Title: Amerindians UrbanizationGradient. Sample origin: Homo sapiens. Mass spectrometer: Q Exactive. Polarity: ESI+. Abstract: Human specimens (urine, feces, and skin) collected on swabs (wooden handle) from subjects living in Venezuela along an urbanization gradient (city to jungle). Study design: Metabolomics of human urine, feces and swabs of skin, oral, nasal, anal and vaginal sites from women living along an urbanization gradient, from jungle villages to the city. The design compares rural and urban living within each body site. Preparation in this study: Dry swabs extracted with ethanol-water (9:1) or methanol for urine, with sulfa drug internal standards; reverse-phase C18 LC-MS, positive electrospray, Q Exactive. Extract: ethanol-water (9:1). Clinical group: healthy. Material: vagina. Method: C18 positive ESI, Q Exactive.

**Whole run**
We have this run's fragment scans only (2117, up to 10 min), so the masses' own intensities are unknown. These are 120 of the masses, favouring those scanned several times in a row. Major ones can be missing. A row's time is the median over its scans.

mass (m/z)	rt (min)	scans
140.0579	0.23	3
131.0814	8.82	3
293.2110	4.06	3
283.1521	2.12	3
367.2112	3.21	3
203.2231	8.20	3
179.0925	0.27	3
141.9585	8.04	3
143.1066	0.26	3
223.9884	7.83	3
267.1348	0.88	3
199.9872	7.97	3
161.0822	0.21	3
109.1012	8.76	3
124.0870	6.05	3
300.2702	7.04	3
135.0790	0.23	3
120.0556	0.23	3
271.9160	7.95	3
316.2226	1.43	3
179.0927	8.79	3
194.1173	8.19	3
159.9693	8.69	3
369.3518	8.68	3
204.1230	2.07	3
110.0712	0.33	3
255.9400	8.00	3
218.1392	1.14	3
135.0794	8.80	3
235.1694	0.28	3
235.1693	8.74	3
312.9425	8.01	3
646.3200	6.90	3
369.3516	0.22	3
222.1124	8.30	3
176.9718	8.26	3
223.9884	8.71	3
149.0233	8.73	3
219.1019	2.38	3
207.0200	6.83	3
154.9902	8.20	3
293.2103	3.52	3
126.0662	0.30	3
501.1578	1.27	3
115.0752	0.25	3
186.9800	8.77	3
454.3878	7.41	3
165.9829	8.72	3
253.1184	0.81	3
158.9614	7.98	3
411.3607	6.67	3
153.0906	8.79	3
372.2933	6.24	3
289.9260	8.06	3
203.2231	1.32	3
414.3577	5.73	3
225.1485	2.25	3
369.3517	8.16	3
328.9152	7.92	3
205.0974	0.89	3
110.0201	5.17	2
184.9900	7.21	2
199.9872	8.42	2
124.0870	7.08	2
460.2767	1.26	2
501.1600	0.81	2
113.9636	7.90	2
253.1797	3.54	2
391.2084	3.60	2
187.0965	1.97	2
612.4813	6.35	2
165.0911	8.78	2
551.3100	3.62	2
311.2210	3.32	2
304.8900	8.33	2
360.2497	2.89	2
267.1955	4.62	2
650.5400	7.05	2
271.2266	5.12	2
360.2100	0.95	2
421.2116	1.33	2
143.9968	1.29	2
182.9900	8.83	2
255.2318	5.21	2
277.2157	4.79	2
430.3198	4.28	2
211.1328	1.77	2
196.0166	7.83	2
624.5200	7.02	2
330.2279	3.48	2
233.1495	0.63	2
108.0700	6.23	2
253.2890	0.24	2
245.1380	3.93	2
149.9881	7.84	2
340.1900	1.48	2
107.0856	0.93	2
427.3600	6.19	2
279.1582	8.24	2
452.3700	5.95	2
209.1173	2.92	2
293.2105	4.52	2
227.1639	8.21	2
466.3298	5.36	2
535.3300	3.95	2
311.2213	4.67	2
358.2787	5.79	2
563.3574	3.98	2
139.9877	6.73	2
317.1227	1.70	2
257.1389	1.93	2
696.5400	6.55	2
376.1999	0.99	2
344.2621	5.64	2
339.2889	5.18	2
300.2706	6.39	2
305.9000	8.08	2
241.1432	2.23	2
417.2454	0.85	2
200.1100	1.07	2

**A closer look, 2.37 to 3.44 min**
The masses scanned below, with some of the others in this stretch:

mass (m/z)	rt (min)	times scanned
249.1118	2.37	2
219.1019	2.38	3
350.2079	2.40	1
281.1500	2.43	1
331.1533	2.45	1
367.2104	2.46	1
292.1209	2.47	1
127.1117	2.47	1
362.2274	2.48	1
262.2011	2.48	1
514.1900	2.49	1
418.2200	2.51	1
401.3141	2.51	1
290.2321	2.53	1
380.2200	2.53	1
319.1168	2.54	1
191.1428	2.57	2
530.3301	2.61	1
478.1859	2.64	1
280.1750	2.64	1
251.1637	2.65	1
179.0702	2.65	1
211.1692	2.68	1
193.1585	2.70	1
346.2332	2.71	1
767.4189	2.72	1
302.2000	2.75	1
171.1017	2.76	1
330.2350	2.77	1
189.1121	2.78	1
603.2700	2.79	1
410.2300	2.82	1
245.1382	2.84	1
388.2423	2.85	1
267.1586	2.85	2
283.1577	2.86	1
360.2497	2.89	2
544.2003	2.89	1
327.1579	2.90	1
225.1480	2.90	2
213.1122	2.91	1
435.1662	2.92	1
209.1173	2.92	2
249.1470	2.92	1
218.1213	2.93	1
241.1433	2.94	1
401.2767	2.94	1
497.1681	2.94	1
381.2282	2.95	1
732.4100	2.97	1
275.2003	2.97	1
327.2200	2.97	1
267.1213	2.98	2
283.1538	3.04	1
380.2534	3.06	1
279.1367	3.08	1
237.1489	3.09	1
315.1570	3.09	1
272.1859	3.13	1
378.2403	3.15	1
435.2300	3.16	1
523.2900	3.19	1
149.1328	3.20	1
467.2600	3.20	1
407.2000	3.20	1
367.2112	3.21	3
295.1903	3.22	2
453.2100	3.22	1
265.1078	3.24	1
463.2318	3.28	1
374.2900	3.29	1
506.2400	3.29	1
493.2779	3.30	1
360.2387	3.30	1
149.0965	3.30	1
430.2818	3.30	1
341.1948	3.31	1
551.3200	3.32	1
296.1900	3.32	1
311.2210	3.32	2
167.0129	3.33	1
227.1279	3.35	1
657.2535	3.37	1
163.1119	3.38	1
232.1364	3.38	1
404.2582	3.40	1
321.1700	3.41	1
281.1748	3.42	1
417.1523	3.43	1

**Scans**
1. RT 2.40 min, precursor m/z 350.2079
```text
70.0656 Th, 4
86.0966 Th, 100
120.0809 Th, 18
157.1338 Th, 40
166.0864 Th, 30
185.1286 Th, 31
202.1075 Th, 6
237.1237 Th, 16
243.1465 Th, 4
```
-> [M+H]+ of C18H27N3O4; probably Ile-Ala-Phe, CCC(C)C(N)C(=O)NC(C)C(=O)NC(Cc1ccccc1)C(=O)O or a near isomer. Estimated probability 0.72. Likely class: Polypeptides.
Annotated peaks: 237.1237 = C12H17N2O3+ (loss of C6H11NO); 202.1075 = C9H16NO4+ (loss of C9H12N2); 185.1286 = C9H17N2O2+ (loss of C9H11NO2); 166.0864 = C9H12NO2+ (loss of C9H16N2O2); 157.1338 = C8H17N2O+ (loss of C10H11NO3); 120.0809 = C8H10N+; 86.0966 = C5H12N+; 70.0656 = C4H8N+

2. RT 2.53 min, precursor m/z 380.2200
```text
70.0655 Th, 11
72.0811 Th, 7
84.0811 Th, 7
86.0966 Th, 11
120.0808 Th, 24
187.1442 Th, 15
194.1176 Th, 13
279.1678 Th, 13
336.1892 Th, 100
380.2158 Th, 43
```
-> By mass alone: 120.0808 C8H10N+, 86.0966 C5H12N+, 84.0811 C5H10N+, 72.0811 C4H10N+, 70.0655 C4H8N+. Commonly read as 120.0808 (phenylalanine immonium), though other structures fit.

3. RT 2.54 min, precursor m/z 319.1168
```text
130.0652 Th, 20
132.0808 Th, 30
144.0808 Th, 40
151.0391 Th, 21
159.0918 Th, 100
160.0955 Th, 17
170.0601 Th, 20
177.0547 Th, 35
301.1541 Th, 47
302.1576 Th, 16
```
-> By mass alone: 159.0918 C10H11N2+, 144.0808 C10H10N+, 132.0808 C9H10N+, 130.0652 C9H8N+. Commonly read as 159.0918 (tryptophan immonium), 130.0652 (indole methylene), though other structures fit.

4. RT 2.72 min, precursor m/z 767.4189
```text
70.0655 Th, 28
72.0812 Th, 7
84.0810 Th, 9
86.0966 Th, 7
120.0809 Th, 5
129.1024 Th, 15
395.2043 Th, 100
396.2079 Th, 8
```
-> By mass alone: 120.0809 C8H10N+, 86.0966 C5H12N+, 84.0810 C5H10N+, 72.0812 C4H10N+, 70.0655 C4H8N+. Commonly read as 70.0655 (proline immonium), though other structures fit.

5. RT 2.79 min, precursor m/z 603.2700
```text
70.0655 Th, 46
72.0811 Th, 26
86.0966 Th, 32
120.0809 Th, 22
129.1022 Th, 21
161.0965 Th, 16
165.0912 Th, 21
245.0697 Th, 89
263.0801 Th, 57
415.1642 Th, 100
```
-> By mass alone: 120.0809 C8H10N+, 86.0966 C5H12N+, 72.0811 C4H10N+, 70.0655 C4H8N+. Commonly read as 120.0809 (phenylalanine immonium), 86.0966 (leucine or isoleucine immonium), 70.0655 (proline immonium), though other structures fit.

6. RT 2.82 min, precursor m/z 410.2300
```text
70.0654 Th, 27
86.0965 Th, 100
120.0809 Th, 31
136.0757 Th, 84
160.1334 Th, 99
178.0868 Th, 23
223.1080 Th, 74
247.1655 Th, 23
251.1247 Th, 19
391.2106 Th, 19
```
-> By mass alone: 120.0809 C8H10N+, 86.0965 C5H12N+, 70.0654 C4H8N+. Commonly read as 120.0809 (phenylalanine immonium), 86.0965 (leucine or isoleucine immonium), 70.0654 (proline immonium), though other structures fit.

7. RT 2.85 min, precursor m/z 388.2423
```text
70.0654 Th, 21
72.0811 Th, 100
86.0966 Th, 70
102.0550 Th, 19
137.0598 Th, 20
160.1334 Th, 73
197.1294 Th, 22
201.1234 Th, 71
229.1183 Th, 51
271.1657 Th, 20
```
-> Ion formula probably C18H34N3O6+. This scan alone may not settle the call. Estimated probability 0.72.
Annotated peaks: 271.1657 = C13H23N2O4+ (loss of C5H11NO2); 229.1183 = C10H17N2O4+ (loss of C8H17NO2); 201.1234 = C9H17N2O3+ (loss of C9H17NO3); 197.1294 = C10H17N2O2+ (loss of C8H17NO4); 160.1334 = C8H18NO2+; 137.0598 = C8H9O2+; 102.0550 = C4H8NO2+; 86.0966 = C5H12N+; 72.0811 = C4H10N+; 70.0654 = C4H8N+

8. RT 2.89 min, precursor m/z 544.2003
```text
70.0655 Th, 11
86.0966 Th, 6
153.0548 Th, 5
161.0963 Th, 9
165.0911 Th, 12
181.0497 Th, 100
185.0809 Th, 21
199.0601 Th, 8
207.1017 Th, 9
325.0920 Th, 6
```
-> [M+NH4]+ of C24H30O13; a weak lead is COc1cc(C(=O)OCC2OC(Oc3cc(OC)c(OC)c(OC)c3)C(O)C(O)C2O)cc(OC)c1O or something close to it. Estimated probability 0.52. Likely class: Tannins.
Annotated peaks: 325.0920 = C15H17O8+; 207.1017 = C12H15O3+; 199.0601 = C9H11O5+; 185.0809 = C9H13O4+; 181.0497 = C9H9O4+; 165.0911 = C10H13O2+; 161.0963 = C11H13O+; 153.0548 = C8H9O3+
Structure candidates for C24H30O13 [M+NH4]+, most likely first: COc1cc(C(=O)OCC2OC(Oc3cc(OC)c(OC)c(OC)c3)C(O)C(O)C2O)cc(OC)c1O, p=0.38; something else, p=0.62

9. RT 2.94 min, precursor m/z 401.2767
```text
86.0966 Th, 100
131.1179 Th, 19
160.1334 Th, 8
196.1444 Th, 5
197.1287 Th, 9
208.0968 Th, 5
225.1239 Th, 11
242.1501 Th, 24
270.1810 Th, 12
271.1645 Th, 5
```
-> Likely formula C19H36N4O5 ([M+H]+, ion C19H37N4O5+). Estimated probability 0.71.
Annotated peaks: 271.1645 = C13H23N2O4+ (loss of C6H14N2O); 270.1810 = C13H24N3O3+ (loss of C6H13NO2); 242.1501 = C11H20N3O3+ (loss of C8H17NO2); 225.1239 = C11H17N2O3+ (loss of C8H20N2O2); 208.0968 = C11H14NO3+; 197.1287 = C10H17N2O2+; 196.1444 = C10H18N3O+; 160.1334 = C8H18NO2+; 131.1179 = C6H15N2O+; 86.0966 = C5H12N+

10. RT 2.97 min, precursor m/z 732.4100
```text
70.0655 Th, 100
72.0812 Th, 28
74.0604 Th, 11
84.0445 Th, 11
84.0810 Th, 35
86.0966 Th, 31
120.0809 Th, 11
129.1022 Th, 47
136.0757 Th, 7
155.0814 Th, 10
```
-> By mass alone: 120.0809 C8H10N+, 86.0966 C5H12N+, 84.0810 C5H10N+, 84.0445 C4H6NO+, 74.0604 C3H8NO+, 72.0812 C4H10N+, 70.0655 C4H8N+. Commonly read as 84.0810 (lysine or pipecolate immonium), 70.0655 (proline immonium), though other structures fit.

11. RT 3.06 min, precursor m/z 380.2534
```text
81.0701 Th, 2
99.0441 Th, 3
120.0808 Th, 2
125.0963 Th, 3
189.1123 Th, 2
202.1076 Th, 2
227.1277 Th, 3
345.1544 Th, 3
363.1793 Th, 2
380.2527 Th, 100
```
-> By mass alone: 120.0808 C8H10N+, 81.0701 C6H9+. Commonly read as 120.0808 (phenylalanine immonium), though other structures fit.

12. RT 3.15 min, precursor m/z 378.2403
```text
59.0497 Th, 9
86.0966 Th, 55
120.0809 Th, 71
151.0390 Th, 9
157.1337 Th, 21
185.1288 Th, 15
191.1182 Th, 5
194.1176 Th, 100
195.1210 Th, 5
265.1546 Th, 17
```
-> By mass alone: 120.0809 C8H10N+, 86.0966 C5H12N+, 59.0497 C3H7O+. Commonly read as 120.0809 (phenylalanine immonium), 86.0966 (leucine or isoleucine immonium), though other structures fit.

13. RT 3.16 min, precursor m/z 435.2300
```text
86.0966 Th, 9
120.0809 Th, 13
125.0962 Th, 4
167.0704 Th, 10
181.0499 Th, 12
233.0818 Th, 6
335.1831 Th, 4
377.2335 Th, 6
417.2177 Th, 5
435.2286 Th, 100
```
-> By mass alone: 120.0809 C8H10N+, 86.0966 C5H12N+. Commonly read as 120.0809 (phenylalanine immonium), 86.0966 (leucine or isoleucine immonium), though other structures fit. Formula candidates: C26H31N2O4+ 0.21.

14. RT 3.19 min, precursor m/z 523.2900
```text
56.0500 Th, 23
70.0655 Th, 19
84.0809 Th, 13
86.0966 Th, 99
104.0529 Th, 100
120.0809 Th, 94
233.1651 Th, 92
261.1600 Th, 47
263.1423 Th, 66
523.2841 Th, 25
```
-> Ion formula probably C29H39N4O5+. Estimated probability 0.65.
Annotated peaks: 263.1423 = C19H19O+; 261.1600 = C15H21N2O2+; 233.1651 = C14H21N2O+; 120.0809 = C8H10N+; 86.0966 = C5H12N+; 84.0809 = C5H10N+; 70.0655 = C4H8N+; 56.0500 = C3H6N+

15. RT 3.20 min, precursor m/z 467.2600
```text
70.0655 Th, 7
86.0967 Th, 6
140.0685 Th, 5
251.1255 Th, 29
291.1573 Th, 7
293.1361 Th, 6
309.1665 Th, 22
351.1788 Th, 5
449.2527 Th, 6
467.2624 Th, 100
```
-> By mass alone: 86.0967 C5H12N+, 70.0655 C4H8N+. Commonly read as 86.0967 (leucine or isoleucine immonium), 70.0655 (proline immonium), though other structures fit.

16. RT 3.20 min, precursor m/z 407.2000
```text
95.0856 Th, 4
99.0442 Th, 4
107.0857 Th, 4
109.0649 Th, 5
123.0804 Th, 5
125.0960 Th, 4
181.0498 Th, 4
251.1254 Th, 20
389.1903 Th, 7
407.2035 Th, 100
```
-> Mass differences fit H2O to 389.1903. By mass alone: 107.0857 C8H11+, 95.0856 C7H11+. Formula candidates: C17H31N2O9+ 0.18.

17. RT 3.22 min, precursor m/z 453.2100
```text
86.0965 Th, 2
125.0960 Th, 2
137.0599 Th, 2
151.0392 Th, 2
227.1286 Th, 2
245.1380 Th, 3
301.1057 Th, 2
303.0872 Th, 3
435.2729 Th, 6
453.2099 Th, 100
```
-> By mass alone: 86.0965 C5H12N+. Commonly read as 86.0965 (leucine or isoleucine immonium), though other structures fit.

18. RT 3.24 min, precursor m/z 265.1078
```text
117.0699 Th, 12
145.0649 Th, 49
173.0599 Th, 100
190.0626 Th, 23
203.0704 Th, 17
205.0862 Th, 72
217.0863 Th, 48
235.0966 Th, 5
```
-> Ion formula C14H17O5+; adduct and structure open. Estimated probability 1.00.
Annotated peaks: 235.0966 = C13H15O4+ (loss of CH2O); 217.0863 = C13H13O3+ (loss of CH4O2); 205.0862 = C12H13O3+ (loss of C2H4O2); 203.0704 = C12H11O3+ (loss of C2H6O2); 190.0626 = C11H10O3+•; 173.0599 = C11H9O2+ (loss of C3H8O3); 145.0649 = C10H9O+ (loss of C4H8O4); 117.0699 = C9H9+ (loss of C5H8O5)

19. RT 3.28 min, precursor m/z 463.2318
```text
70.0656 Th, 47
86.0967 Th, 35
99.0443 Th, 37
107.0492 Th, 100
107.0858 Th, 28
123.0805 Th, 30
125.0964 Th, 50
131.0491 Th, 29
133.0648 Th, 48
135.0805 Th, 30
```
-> By mass alone: 125.0964 C8H13O+, 107.0858 C8H11+, 86.0967 C5H12N+, 70.0656 C4H8N+. Commonly read as 86.0967 (leucine or isoleucine immonium), 70.0656 (proline immonium), though other structures fit.

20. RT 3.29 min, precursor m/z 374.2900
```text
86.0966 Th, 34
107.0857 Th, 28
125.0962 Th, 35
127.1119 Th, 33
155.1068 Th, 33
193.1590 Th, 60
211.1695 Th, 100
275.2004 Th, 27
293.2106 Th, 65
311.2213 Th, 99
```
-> A weak lead: CAR 13:0;O, C20H39NO5, [M+H]+. This scan alone may not settle the call. Estimated probability 0.54.
Annotated peaks: 311.2213 = C18H31O4+; 293.2106 = C18H29O3+; 275.2004 = C18H27O2+; 211.1695 = C13H23O2+ (loss of C7H17NO3); 193.1590 = C13H21O+; 155.1068 = C9H15O2+; 127.1119 = C8H15O+; 125.0962 = C8H13O+; 107.0857 = C8H11+; 86.0966 = C5H12N+

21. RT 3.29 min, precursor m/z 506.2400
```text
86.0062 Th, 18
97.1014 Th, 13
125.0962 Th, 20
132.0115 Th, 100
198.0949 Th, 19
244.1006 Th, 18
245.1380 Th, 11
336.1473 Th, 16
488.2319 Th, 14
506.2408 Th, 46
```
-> Ion formula probably C26H36NO9+. This scan alone may not settle the call.

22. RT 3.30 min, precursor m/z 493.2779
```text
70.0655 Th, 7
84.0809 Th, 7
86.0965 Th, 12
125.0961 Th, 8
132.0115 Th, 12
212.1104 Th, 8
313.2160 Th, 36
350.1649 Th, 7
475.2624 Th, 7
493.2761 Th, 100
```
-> Mass differences fit C6H12O6 to 313.2160. By mass alone: 86.0965 C5H12N+, 84.0809 C5H10N+, 70.0655 C4H8N+. Commonly read as 84.0809 (lysine or pipecolate immonium), 70.0655 (proline immonium), though other structures fit.

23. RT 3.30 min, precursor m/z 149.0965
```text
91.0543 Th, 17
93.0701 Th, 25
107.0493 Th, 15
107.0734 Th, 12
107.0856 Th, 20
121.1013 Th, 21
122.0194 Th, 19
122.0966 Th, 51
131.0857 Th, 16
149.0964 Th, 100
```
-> Mass differences fit H2O to 131.0857, C2H2O to 107.0856, C3H6 to 107.0493. By mass alone: 131.0857 C10H11+, 107.0856 C8H11+, 93.0701 C7H9+, 91.0543 C7H7+. Commonly read as 91.0543 (benzyl or tropylium), though other structures fit.

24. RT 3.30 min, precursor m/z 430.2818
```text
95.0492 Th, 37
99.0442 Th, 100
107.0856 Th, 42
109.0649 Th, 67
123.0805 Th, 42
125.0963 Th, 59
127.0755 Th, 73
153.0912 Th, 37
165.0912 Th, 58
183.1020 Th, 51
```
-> Likely formula C22H36O7 ([M+NH4]+, ion C22H40NO7+). This scan alone may not settle the call. Estimated probability 0.80.
Annotated peaks: 183.1020 = C10H15O3+; 165.0912 = C10H13O2+; 153.0912 = C9H13O2+; 127.0755 = C7H11O2+; 125.0963 = C8H13O+; 123.0805 = C8H11O+; 109.0649 = C7H9O+; 107.0856 = C8H11+; 99.0442 = C5H7O2+; 95.0492 = C6H7O+

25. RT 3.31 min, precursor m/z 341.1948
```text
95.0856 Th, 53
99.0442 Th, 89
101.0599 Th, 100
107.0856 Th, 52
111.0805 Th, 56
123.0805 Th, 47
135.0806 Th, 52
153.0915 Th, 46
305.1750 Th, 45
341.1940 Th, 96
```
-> Mass differences fit 2 H2O to 305.1750. Formula candidates: C18H29O6+ 0.89. Under C18H29O6+: assigned ions: 305.1750 C18H25O4+, 153.0915 C9H13O2+, 135.0806 C9H11O+, 123.0805 C8H11O+, 111.0805 C7H11O+, 107.0856 C8H11+, 101.0599 C5H9O2+, 99.0442 C5H7O2+, 95.0856 C7H11+. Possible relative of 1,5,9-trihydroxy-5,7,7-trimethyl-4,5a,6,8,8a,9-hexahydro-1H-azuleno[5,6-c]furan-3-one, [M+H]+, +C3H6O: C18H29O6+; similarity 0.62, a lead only.

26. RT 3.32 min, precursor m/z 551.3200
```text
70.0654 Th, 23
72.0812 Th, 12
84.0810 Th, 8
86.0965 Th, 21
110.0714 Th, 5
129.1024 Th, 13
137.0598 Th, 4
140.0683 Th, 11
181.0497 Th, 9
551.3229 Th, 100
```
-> By mass alone: 86.0965 C5H12N+, 84.0810 C5H10N+, 72.0812 C4H10N+, 70.0654 C4H8N+. Commonly read as 84.0810 (lysine or pipecolate immonium), 70.0654 (proline immonium), though other structures fit.

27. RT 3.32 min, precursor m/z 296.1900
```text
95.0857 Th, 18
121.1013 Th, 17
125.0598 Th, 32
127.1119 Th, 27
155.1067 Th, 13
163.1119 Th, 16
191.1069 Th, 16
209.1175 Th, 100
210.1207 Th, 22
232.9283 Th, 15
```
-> By mass alone: 95.0857 C7H11+.

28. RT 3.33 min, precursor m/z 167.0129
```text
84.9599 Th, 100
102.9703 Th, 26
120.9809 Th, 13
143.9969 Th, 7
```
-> Reads as inorganic or metal-containing ion. Estimated probability 0.80.

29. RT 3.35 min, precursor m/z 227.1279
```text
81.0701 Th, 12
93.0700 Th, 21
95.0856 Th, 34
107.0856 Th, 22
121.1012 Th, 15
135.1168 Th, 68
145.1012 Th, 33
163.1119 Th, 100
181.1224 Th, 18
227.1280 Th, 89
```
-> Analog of Dodecanedioic acid (O=C(O)CCCCCCCCCCC(=O)O); mass difference -4.0313, -H4. 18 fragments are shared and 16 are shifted. That gives C12H18O4 ([M+H]+). The link is tentative.
Annotated peaks: 227.1280 = C12H19O4+ precursor; 181.1224 = C11H17O2+ (loss of CH2O2); 163.1119 = C11H15O+ (loss of CH2O2 + H2O); 145.1012 = C11H13+; 135.1168 = C10H15+ (loss of C2H4O4); 107.0856 = C8H11+ (loss of C4H8O4); 95.0856 = C7H11+ (loss of C5H8O4); 93.0700 = C7H9+ (loss of C5H10O4); 81.0701 = C6H9+ (loss of C6H10O4)

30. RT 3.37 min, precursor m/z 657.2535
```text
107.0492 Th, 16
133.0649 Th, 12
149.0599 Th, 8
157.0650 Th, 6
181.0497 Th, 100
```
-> Level 3: related to the [M+H]+ ion of a known compound, O=C(CCc1ccc(O)cc1)CC(CCc1ccc(O)cc1)OC1OC(COC(=O)C=Cc2ccc(O)cc2)C(O)C(O)C1O, with +H2O2 (+34.0055 Da). (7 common, 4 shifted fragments) So [M+H]+ of C34H40O13. Suggests two hydroxyls across a double bond.
Annotated peaks: 181.0497 = C9H9O4+; 157.0650 = C11H9O+; 149.0599 = C9H9O2+; 133.0649 = C9H9O+; 107.0492 = C7H7O+

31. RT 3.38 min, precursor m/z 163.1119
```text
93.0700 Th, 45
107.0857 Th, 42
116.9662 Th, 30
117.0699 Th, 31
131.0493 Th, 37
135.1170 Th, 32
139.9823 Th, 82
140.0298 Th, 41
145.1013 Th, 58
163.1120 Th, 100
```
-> Ion formula C11H15O+; adduct and structure open. Estimated probability 1.00.
Annotated peaks: 163.1120 = C11H15O+ precursor; 145.1013 = C11H13+ (loss of H2O); 135.1170 = C10H15+ (loss of CO); 117.0699 = C9H9+ (loss of C2H6O); 107.0857 = C8H11+ (loss of C3H4O); 93.0700 = C7H9+ (loss of C4H6O)

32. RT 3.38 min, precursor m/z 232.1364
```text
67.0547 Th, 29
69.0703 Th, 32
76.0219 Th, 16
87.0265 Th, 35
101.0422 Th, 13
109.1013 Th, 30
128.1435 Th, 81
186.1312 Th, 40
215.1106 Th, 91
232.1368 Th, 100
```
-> [M+H]+ of C11H21NO2S; best candidate, uncertain: 2-heptyl-1,3-thiazolidine-4-carboxylic acid, CCCCCCCC1NC(C(=O)O)CS1. Estimated probability 0.70. Likely class: Carboxylic acids and derivatives.
Annotated peaks: 232.1368 = C11H22NO2S+ precursor; 215.1106 = C11H19O2S+ (loss of NH3); 186.1312 = C10H20NS+ (loss of CH2O2); 128.1435 = C8H18N+ (loss of C3H4O2S); 109.1013 = C8H13+ (loss of C3H9NO2S); 101.0422 = C5H9S+ (loss of C6H13NO2); 87.0265 = C4H7S+ (loss of C7H15NO2); 76.0219 = C2H6NS+ (loss of C9H16O2); 69.0703 = C5H9+ (loss of C6H13NO2S); 67.0547 = C5H7+ (loss of C6H15NO2S)
Structure candidates for C11H21NO2S [M+H]+, most likely first: 2-heptyl-1,3-thiazolidine-4-carboxylic acid, CCCCCCCC1NC(C(=O)O)CS1, p=0.70; 2-heptan-3-yl-1,3-thiazolidine-4-carboxylic acid, CCCCC(CC)C1NC(C(=O)O)CS1, p=0.03; something else, p=0.27

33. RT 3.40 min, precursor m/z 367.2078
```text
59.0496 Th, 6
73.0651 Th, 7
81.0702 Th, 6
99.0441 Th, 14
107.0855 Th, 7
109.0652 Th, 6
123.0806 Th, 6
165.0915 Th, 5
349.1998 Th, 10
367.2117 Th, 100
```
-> Ion formula probably C18H32NaO6+. This scan alone may not settle the call. Estimated probability 0.62.
Annotated peaks: 367.2117 = C18H32NaO6+ precursor; 349.1998 = C18H30NaO5+ (loss of H2O); 165.0915 = C10H13O2+; 123.0806 = C8H11O+; 109.0652 = C7H9O+; 107.0855 = C8H11+; 99.0441 = C5H7O2+; 81.0702 = C6H9+; 73.0651 = C4H9O+; 59.0496 = C3H7O+

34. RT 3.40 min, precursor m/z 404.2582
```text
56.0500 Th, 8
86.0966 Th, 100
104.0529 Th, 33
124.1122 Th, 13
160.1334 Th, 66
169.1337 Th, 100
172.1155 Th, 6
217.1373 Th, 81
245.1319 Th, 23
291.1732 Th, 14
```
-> By mass alone: 124.1122 C8H14N+, 86.0966 C5H12N+, 56.0500 C3H6N+. Commonly read as 86.0966 (leucine or isoleucine immonium), though other structures fit. Formula candidates: C19H38N3O4S+ 0.13.

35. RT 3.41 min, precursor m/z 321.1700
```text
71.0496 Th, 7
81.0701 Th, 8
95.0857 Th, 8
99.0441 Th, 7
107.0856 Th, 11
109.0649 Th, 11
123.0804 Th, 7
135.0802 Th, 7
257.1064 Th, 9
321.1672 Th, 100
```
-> By mass alone: 107.0856 C8H11+, 95.0857 C7H11+, 81.0701 C6H9+, 71.0496 C4H7O+.

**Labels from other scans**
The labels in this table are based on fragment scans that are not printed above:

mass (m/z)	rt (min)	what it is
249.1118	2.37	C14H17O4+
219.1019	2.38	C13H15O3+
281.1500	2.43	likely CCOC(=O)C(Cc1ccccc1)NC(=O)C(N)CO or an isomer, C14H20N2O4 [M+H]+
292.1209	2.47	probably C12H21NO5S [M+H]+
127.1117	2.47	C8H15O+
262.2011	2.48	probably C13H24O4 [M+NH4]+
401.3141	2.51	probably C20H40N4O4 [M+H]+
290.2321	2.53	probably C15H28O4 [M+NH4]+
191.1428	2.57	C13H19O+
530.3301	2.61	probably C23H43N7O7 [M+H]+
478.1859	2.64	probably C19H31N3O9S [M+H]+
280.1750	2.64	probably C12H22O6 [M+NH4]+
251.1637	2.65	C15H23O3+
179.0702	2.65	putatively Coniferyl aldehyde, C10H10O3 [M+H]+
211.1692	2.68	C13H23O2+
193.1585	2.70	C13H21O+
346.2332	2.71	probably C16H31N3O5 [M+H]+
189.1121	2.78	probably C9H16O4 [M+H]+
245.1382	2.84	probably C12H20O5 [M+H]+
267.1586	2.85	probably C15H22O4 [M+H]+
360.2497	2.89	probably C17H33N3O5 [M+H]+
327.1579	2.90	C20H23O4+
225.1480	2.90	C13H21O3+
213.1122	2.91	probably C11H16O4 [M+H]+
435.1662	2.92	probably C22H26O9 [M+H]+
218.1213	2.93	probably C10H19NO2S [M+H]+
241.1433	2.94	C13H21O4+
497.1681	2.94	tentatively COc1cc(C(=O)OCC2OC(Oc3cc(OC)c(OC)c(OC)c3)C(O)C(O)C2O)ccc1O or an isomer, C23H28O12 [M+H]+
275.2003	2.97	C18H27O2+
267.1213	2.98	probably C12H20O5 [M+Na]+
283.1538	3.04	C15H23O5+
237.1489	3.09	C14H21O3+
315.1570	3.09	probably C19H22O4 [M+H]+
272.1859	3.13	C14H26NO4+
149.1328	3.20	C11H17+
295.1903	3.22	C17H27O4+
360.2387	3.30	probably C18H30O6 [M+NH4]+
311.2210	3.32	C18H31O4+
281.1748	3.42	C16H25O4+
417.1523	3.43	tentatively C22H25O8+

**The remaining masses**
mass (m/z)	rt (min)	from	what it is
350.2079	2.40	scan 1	likely Ile-Ala-Phe or an isomer, C18H27N3O4 [M+H]+
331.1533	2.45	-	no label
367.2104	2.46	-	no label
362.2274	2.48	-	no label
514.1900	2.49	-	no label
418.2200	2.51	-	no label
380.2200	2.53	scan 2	no label
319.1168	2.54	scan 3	no label
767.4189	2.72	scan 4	no label
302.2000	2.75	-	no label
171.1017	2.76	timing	probably [M+H-H2O]+ of the molecule that gives 189.1121 (C9H16O4)
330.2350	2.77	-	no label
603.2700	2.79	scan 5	no label
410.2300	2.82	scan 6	no label
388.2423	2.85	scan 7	tentatively C18H34N3O6+
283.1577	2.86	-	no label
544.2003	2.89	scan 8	tentatively COc1cc(C(=O)OCC2OC(Oc3cc(OC)c(OC)c(OC)c3)C(O)C(O)C2O)cc(OC)c1O or an isomer, C24H30O13 [M+NH4]+
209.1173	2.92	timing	probably [M+H-2H2O]+ of the molecule that gives 267.1213 (C12H20O5)
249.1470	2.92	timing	probably [M+H-H2O]+ of the molecule that gives 267.1586 (C15H22O4)
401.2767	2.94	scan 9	probably C19H36N4O5 [M+H]+
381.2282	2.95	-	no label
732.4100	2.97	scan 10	no label
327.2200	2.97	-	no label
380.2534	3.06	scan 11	no label
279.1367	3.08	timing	probably [M+H-2H2O]+ of the molecule that gives 315.1570 (C19H22O4)
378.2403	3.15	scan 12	no label
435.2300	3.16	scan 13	no label
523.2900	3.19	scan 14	tentatively C29H39N4O5+
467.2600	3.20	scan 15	no label
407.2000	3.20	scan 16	no label
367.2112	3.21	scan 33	tentatively C18H32NaO6+
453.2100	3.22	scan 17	no label
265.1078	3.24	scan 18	C14H17O5+
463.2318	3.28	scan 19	no label
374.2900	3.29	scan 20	tentatively CAR 13:0;O, C20H39NO5 [M+H]+
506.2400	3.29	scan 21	tentatively C26H36NO9+
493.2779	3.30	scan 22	no label
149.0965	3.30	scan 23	no label
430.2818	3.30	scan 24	probably C22H36O7 [M+NH4]+
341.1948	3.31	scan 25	no label
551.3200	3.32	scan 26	no label
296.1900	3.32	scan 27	no label
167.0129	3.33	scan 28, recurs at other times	probably an inorganic or metal-containing ion (perhaps background, or a peak's tail)
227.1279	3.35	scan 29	probably C12H18O4 [M+H]+
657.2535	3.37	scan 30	probably C34H40O13 [M+H]+
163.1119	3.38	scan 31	C11H15O+
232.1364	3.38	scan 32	tentatively 2-heptyl-1,3-thiazolidine-4-carboxylic acid, C11H21NO2S [M+H]+
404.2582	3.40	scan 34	no label
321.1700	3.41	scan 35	no label

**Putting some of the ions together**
- At 2.78 min, 2 masses probably come from one molecule, C9H16O4: 189.1121 [M+H]+ and 171.1017 [M+H-H2O]+.
- At 2.85 min, 2 masses probably come from one molecule, C15H22O4: 267.1586 [M+H]+ and 249.1470 [M+H-H2O]+.
- At 2.98 min, 2 masses probably come from one molecule, C12H20O5: 267.1213 [M+Na]+ and 209.1173 [M+H-2H2O]+.
- At 3.09 min, 2 masses probably come from one molecule, C19H22O4: 315.1570 [M+H]+ and 279.1367 [M+H-2H2O]+.